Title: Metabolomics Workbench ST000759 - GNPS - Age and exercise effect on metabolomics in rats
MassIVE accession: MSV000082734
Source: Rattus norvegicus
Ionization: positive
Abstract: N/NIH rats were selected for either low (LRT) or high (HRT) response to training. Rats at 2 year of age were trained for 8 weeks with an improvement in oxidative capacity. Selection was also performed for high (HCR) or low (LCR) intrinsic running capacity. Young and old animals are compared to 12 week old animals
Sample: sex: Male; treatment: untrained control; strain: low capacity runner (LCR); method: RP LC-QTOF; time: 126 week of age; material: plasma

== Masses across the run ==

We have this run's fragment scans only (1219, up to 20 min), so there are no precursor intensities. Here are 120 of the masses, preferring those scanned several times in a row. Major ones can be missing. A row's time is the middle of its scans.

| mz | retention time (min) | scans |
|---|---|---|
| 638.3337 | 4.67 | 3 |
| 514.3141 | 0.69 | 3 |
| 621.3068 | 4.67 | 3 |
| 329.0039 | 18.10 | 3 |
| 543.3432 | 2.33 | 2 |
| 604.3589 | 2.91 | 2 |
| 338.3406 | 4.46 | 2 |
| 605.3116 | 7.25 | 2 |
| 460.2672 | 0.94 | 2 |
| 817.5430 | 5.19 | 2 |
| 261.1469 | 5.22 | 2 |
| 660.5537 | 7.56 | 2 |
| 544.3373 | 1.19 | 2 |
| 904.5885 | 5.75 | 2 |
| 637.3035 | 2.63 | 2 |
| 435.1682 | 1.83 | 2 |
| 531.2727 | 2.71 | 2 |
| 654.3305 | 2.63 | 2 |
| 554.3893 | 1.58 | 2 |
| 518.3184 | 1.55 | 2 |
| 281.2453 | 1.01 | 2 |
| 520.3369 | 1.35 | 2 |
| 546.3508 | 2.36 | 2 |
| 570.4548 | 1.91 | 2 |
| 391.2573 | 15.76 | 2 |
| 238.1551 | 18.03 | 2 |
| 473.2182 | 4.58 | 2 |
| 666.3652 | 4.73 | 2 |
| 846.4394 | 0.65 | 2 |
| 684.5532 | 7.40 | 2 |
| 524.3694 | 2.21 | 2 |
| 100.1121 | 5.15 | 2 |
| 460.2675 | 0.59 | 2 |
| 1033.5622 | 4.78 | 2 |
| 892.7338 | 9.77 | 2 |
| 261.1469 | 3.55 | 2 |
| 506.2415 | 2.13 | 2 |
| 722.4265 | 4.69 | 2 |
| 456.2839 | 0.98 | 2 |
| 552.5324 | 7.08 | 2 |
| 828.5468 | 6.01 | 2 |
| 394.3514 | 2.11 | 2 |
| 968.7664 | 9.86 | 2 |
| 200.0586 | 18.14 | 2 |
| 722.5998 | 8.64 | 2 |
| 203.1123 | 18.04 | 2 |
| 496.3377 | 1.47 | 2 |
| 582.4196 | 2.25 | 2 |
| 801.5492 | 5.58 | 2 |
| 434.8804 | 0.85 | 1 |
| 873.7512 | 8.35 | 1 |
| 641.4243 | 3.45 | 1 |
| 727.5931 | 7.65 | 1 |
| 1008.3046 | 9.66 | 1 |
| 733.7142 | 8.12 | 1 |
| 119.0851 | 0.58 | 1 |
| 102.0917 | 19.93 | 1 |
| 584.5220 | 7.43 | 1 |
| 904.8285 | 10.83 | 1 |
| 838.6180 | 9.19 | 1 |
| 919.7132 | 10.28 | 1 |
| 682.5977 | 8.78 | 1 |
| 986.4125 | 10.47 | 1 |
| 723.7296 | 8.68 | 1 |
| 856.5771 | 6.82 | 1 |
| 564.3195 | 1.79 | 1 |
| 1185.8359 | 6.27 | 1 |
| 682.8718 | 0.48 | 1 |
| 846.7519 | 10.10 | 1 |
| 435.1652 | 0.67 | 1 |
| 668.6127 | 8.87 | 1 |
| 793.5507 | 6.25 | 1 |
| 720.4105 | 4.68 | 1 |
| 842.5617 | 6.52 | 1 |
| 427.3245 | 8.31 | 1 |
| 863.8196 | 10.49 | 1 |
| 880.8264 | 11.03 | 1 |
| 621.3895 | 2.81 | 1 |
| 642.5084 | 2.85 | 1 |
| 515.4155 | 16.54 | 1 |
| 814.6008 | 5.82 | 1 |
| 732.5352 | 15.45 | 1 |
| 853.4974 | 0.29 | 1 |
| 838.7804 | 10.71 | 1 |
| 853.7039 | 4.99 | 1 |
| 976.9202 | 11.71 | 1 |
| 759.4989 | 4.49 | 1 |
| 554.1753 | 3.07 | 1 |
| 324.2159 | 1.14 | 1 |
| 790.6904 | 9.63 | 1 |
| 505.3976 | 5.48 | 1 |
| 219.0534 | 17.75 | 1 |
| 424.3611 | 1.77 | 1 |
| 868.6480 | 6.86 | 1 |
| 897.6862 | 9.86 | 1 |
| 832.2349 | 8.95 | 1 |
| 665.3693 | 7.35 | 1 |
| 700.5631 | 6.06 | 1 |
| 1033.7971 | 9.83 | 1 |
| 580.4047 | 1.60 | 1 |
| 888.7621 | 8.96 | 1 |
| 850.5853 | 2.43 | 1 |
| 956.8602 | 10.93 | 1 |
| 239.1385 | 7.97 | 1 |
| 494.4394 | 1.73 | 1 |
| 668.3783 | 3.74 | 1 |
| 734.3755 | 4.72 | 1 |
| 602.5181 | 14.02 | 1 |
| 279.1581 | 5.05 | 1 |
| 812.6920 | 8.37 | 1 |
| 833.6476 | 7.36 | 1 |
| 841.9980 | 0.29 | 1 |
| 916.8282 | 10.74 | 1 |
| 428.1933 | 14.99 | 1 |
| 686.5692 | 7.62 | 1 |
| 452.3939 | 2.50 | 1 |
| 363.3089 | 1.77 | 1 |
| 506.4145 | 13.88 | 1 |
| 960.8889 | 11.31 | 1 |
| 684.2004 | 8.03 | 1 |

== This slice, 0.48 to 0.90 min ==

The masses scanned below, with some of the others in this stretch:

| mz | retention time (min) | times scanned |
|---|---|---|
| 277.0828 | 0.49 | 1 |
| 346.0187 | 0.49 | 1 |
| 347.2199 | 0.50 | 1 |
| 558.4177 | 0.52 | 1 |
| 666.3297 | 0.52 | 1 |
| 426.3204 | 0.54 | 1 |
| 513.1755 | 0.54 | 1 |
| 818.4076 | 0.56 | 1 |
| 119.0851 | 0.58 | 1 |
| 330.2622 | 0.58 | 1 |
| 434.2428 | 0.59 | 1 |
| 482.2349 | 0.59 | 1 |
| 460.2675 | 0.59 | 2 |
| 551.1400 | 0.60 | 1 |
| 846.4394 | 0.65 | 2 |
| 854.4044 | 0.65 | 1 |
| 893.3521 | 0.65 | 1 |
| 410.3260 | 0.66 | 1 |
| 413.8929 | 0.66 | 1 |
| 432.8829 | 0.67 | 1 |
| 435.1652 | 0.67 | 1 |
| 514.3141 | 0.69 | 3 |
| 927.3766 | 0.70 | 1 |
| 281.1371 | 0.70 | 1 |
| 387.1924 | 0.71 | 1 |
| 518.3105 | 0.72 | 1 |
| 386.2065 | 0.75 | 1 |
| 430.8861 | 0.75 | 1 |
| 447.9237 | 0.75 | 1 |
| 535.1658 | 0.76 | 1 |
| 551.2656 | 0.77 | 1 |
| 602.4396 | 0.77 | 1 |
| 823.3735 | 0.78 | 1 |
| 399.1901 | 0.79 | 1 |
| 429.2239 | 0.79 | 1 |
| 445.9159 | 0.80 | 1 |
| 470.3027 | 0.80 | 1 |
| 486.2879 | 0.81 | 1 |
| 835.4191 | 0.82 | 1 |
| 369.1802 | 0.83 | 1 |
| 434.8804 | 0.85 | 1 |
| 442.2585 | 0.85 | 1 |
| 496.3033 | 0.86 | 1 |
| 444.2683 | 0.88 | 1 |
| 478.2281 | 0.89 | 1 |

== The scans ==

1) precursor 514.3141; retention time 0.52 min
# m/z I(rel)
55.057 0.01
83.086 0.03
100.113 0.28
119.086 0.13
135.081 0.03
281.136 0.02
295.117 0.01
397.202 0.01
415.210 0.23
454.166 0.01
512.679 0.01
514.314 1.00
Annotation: Candidate ion formulas, none certain: C30H44NO6+ 0.64. Assuming C30H44NO6+: fragments: 415.210 C24H31O6+, 100.113 C6H14N+.

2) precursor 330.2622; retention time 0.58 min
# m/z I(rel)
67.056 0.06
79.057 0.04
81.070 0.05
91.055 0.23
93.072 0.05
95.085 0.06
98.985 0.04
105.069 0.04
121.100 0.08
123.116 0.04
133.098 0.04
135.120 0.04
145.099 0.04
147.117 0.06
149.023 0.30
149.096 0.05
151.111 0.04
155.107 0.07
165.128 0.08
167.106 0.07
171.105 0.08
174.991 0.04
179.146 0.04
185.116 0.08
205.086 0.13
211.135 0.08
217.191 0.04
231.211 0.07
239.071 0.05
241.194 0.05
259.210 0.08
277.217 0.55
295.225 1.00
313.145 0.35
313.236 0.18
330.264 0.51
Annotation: Best ion formula, uncertain: C18H36NO4+. This spectrum alone may not be enough to confirm it.

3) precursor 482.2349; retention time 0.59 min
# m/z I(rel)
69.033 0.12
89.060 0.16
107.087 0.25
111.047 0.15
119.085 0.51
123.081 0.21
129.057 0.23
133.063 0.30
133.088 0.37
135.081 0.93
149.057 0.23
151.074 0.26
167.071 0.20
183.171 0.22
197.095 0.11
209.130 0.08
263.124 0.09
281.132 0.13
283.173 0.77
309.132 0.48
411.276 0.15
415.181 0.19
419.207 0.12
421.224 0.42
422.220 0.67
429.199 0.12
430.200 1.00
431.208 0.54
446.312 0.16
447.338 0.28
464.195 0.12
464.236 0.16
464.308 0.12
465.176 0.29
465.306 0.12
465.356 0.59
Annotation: Low-mass fragments fit 135.081 C9H11O+, 123.081 C8H11O+, 119.085 C9H11+, 89.060 C4H9O2+. Often a marker: 89.060 (polyethylene glycol unit); isomers are possible.

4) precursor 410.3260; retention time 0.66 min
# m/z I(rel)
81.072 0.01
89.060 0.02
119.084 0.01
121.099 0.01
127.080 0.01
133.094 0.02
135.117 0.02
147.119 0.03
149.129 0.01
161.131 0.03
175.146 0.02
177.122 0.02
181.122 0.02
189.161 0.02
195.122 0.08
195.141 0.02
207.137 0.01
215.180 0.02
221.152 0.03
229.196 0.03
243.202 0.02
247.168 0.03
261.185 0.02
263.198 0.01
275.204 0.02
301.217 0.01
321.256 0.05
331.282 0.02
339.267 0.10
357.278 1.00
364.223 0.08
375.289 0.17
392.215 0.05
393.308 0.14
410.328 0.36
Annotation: Best ion formula, uncertain: C24H44NO4+. This spectrum alone may not be enough to confirm it.

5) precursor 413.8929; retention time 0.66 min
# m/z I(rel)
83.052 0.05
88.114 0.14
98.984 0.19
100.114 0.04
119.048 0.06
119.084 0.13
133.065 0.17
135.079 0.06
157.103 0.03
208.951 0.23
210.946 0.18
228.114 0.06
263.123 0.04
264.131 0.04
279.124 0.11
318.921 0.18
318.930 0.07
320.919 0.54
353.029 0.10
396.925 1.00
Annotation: Likely inorganic or metal-containing ion.

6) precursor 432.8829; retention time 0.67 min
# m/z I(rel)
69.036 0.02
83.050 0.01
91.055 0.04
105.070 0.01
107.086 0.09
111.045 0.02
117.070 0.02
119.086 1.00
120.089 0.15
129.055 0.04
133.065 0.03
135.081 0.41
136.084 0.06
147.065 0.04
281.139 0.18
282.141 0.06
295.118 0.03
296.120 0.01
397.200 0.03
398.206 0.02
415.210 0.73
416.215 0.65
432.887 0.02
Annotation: Low-mass fragments fit 135.081 C9H11O+, 119.086 C9H11+, 107.086 C8H11+.

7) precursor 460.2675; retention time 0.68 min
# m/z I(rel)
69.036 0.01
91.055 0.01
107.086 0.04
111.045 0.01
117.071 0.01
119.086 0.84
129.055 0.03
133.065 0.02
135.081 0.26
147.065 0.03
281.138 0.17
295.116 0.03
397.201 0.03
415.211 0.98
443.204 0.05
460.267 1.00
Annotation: Peaks explained: 415.211 C24H31O6+, 281.138 C15H21O5+, 135.081 C9H11O+, 119.086 C9H11+. Best ion formula, uncertain: C26H38NO6+.

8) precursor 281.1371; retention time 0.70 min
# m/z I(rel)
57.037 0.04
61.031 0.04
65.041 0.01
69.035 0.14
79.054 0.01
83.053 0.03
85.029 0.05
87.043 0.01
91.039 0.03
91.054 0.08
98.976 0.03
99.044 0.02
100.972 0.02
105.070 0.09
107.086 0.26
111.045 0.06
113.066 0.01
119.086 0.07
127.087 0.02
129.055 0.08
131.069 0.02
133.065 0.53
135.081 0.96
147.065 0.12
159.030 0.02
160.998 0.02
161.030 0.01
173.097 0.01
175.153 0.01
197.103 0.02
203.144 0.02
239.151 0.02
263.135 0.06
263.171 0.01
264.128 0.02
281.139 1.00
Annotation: Fragments: 135.081 C9H11O+, 133.065 C9H9O+. Ion formula C15H21O5+; adduct and structure open.

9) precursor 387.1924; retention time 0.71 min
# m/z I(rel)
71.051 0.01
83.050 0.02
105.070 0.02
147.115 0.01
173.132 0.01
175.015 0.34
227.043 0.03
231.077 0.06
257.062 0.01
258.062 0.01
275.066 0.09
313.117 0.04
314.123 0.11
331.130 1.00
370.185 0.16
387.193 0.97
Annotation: Candidate ion formulas, none certain: C19H32O6P+ 0.19. Precursor loses C4H8 to 331.130.

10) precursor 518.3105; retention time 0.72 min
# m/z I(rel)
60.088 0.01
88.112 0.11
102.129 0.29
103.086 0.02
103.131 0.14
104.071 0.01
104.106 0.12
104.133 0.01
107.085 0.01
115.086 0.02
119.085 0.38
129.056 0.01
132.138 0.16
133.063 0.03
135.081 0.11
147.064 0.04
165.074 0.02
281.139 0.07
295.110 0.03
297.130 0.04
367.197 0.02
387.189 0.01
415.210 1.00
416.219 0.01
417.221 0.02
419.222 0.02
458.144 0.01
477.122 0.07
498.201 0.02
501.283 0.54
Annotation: Low-mass fragments fit 132.138 C7H18NO+, 119.085 C9H11+, 104.106 C5H14NO+, 102.129 C6H16N+, 88.112 C5H14N+.

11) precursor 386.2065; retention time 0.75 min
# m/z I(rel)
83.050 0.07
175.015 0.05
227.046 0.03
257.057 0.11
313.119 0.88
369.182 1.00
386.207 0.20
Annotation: Best ion formula, uncertain: C19H33NO5P+.

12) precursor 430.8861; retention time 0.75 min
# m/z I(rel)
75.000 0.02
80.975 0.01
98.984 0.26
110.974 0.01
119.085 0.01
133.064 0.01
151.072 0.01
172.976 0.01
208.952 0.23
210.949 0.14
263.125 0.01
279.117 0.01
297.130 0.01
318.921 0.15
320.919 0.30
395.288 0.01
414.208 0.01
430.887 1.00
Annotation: Likely inorganic or metal-containing ion.

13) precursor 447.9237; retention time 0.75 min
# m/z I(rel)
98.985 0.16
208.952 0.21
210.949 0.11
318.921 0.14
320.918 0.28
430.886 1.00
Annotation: Likely inorganic or metal-containing ion.

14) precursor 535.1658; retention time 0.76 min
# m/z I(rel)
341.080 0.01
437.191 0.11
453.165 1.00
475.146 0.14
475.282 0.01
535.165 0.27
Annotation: Precursor loses C2H4O2 to 475.146, H3PO4 to 437.191.

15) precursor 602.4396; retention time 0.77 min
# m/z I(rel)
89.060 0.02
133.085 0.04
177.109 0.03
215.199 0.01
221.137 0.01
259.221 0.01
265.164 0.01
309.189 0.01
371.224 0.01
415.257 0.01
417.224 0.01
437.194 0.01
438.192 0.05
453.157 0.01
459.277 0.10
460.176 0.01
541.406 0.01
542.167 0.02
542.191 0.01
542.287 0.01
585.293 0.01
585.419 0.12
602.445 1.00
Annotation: Tentatively CCCCCCCCCOCCOCCOCCOCCOCCOCCOCCOCCOCCOCCO (C29H60O11, [M+NH4]+).
Structure candidates for C29H60O11 [M+NH4]+, most likely first:
CCCCCCCCCOCCOCCOCCOCCOCCOCCOCCOCCOCCOCCO 0.53
other 0.47

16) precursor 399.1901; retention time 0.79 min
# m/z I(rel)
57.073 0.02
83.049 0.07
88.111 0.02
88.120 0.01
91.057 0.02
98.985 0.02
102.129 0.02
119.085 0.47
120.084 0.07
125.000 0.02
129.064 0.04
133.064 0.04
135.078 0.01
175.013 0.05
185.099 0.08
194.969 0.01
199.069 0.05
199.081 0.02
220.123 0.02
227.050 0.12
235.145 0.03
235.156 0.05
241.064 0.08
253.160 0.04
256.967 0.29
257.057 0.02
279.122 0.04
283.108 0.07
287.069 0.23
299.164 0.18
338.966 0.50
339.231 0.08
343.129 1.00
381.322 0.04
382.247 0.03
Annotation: Precursor loses C4H8 to 343.129. Low-mass fragments fit 119.085 C9H11+.

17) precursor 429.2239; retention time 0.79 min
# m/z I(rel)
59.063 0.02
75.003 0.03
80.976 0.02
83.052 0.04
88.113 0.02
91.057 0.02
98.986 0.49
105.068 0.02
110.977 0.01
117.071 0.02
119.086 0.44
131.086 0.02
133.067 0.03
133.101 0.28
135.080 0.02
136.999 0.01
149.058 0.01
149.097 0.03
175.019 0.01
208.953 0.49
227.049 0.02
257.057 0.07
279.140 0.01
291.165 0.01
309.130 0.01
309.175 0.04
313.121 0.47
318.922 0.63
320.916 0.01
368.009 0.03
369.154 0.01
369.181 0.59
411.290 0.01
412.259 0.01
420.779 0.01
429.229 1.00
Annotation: Best ion formula, uncertain: C25H33O6+. A better scan would help confirm this.

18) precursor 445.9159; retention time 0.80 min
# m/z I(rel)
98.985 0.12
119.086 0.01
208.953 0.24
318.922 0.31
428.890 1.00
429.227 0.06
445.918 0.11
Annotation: Likely Tris(1,3-dichloro-2-propyl) phosphate, O=P(OC(CCl)CCl)(OC(CCl)CCl)OC(CCl)CCl (C9H15Cl6O4P, [M+NH4]+). Class: Organic phosphoric acids and derivatives.
Structure candidates for C9H15Cl6O4P [M+NH4]+, most likely first:
Tris(1,3-dichloro-2-propyl) phosphate, O=P(OC(CCl)CCl)(OC(CCl)CCl)OC(CCl)CCl 0.74
tris(2,3-dichloropropyl) phosphate, O=P(OCC(Cl)CCl)(OCC(Cl)CCl)OCC(Cl)CCl 0.07
other 0.19

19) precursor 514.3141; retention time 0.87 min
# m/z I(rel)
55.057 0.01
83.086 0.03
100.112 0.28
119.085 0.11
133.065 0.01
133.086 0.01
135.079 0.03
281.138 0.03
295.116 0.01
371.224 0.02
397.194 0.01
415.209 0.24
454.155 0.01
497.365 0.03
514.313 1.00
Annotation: Candidate ion formulas, none certain: C30H44NO6+ 0.64. Low-mass fragments fit 119.085 C9H11+, 100.112 C6H14N+, 83.086 C6H11+.

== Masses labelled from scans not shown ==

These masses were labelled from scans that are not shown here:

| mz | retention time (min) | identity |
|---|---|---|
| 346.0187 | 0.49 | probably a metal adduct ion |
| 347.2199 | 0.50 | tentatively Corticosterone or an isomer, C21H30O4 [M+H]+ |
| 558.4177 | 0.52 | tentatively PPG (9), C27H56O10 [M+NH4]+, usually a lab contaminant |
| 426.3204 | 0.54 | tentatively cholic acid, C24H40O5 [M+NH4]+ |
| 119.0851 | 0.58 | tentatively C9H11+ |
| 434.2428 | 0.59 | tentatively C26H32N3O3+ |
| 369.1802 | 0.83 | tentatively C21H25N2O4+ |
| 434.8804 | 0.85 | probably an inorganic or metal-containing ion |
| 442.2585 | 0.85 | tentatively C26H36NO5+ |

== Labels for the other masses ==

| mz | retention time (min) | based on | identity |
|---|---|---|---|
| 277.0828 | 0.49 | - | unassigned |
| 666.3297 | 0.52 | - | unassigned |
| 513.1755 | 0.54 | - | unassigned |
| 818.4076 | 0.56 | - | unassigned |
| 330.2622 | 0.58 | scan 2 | tentatively C18H36NO4+ |
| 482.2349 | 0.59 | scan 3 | unassigned |
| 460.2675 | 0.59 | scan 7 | tentatively C26H38NO6+ |
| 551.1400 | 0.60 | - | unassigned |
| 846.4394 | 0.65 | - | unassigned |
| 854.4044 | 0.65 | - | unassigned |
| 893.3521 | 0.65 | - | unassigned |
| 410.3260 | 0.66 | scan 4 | tentatively C24H44NO4+ |
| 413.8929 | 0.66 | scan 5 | probably an inorganic or metal-containing ion |
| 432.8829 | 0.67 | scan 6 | unassigned |
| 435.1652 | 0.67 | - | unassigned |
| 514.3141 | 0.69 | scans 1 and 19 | unassigned |
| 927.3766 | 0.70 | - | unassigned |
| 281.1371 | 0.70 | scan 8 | C15H21O5+ |
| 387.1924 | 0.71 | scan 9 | unassigned |
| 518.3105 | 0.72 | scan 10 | unassigned |
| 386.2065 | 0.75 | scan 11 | tentatively C19H33NO5P+ |
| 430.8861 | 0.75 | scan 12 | probably an inorganic or metal-containing ion |
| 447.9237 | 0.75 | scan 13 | probably an inorganic or metal-containing ion |
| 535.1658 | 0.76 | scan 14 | unassigned |
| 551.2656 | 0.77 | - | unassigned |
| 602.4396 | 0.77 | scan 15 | tentatively CCCCCCCCCOCCOCCOCCOCCOCCOCCOCCOCCOCCOCCO, C29H60O11 [M+NH4]+, usually a lab contaminant |
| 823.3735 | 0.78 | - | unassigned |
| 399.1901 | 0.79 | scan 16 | unassigned |
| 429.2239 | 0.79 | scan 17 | tentatively C25H33O6+ |
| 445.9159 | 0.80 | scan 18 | likely Tris(1,3-dichloro-2-propyl) phosphate, C9H15Cl6O4P [M+NH4]+, usually a lab contaminant |
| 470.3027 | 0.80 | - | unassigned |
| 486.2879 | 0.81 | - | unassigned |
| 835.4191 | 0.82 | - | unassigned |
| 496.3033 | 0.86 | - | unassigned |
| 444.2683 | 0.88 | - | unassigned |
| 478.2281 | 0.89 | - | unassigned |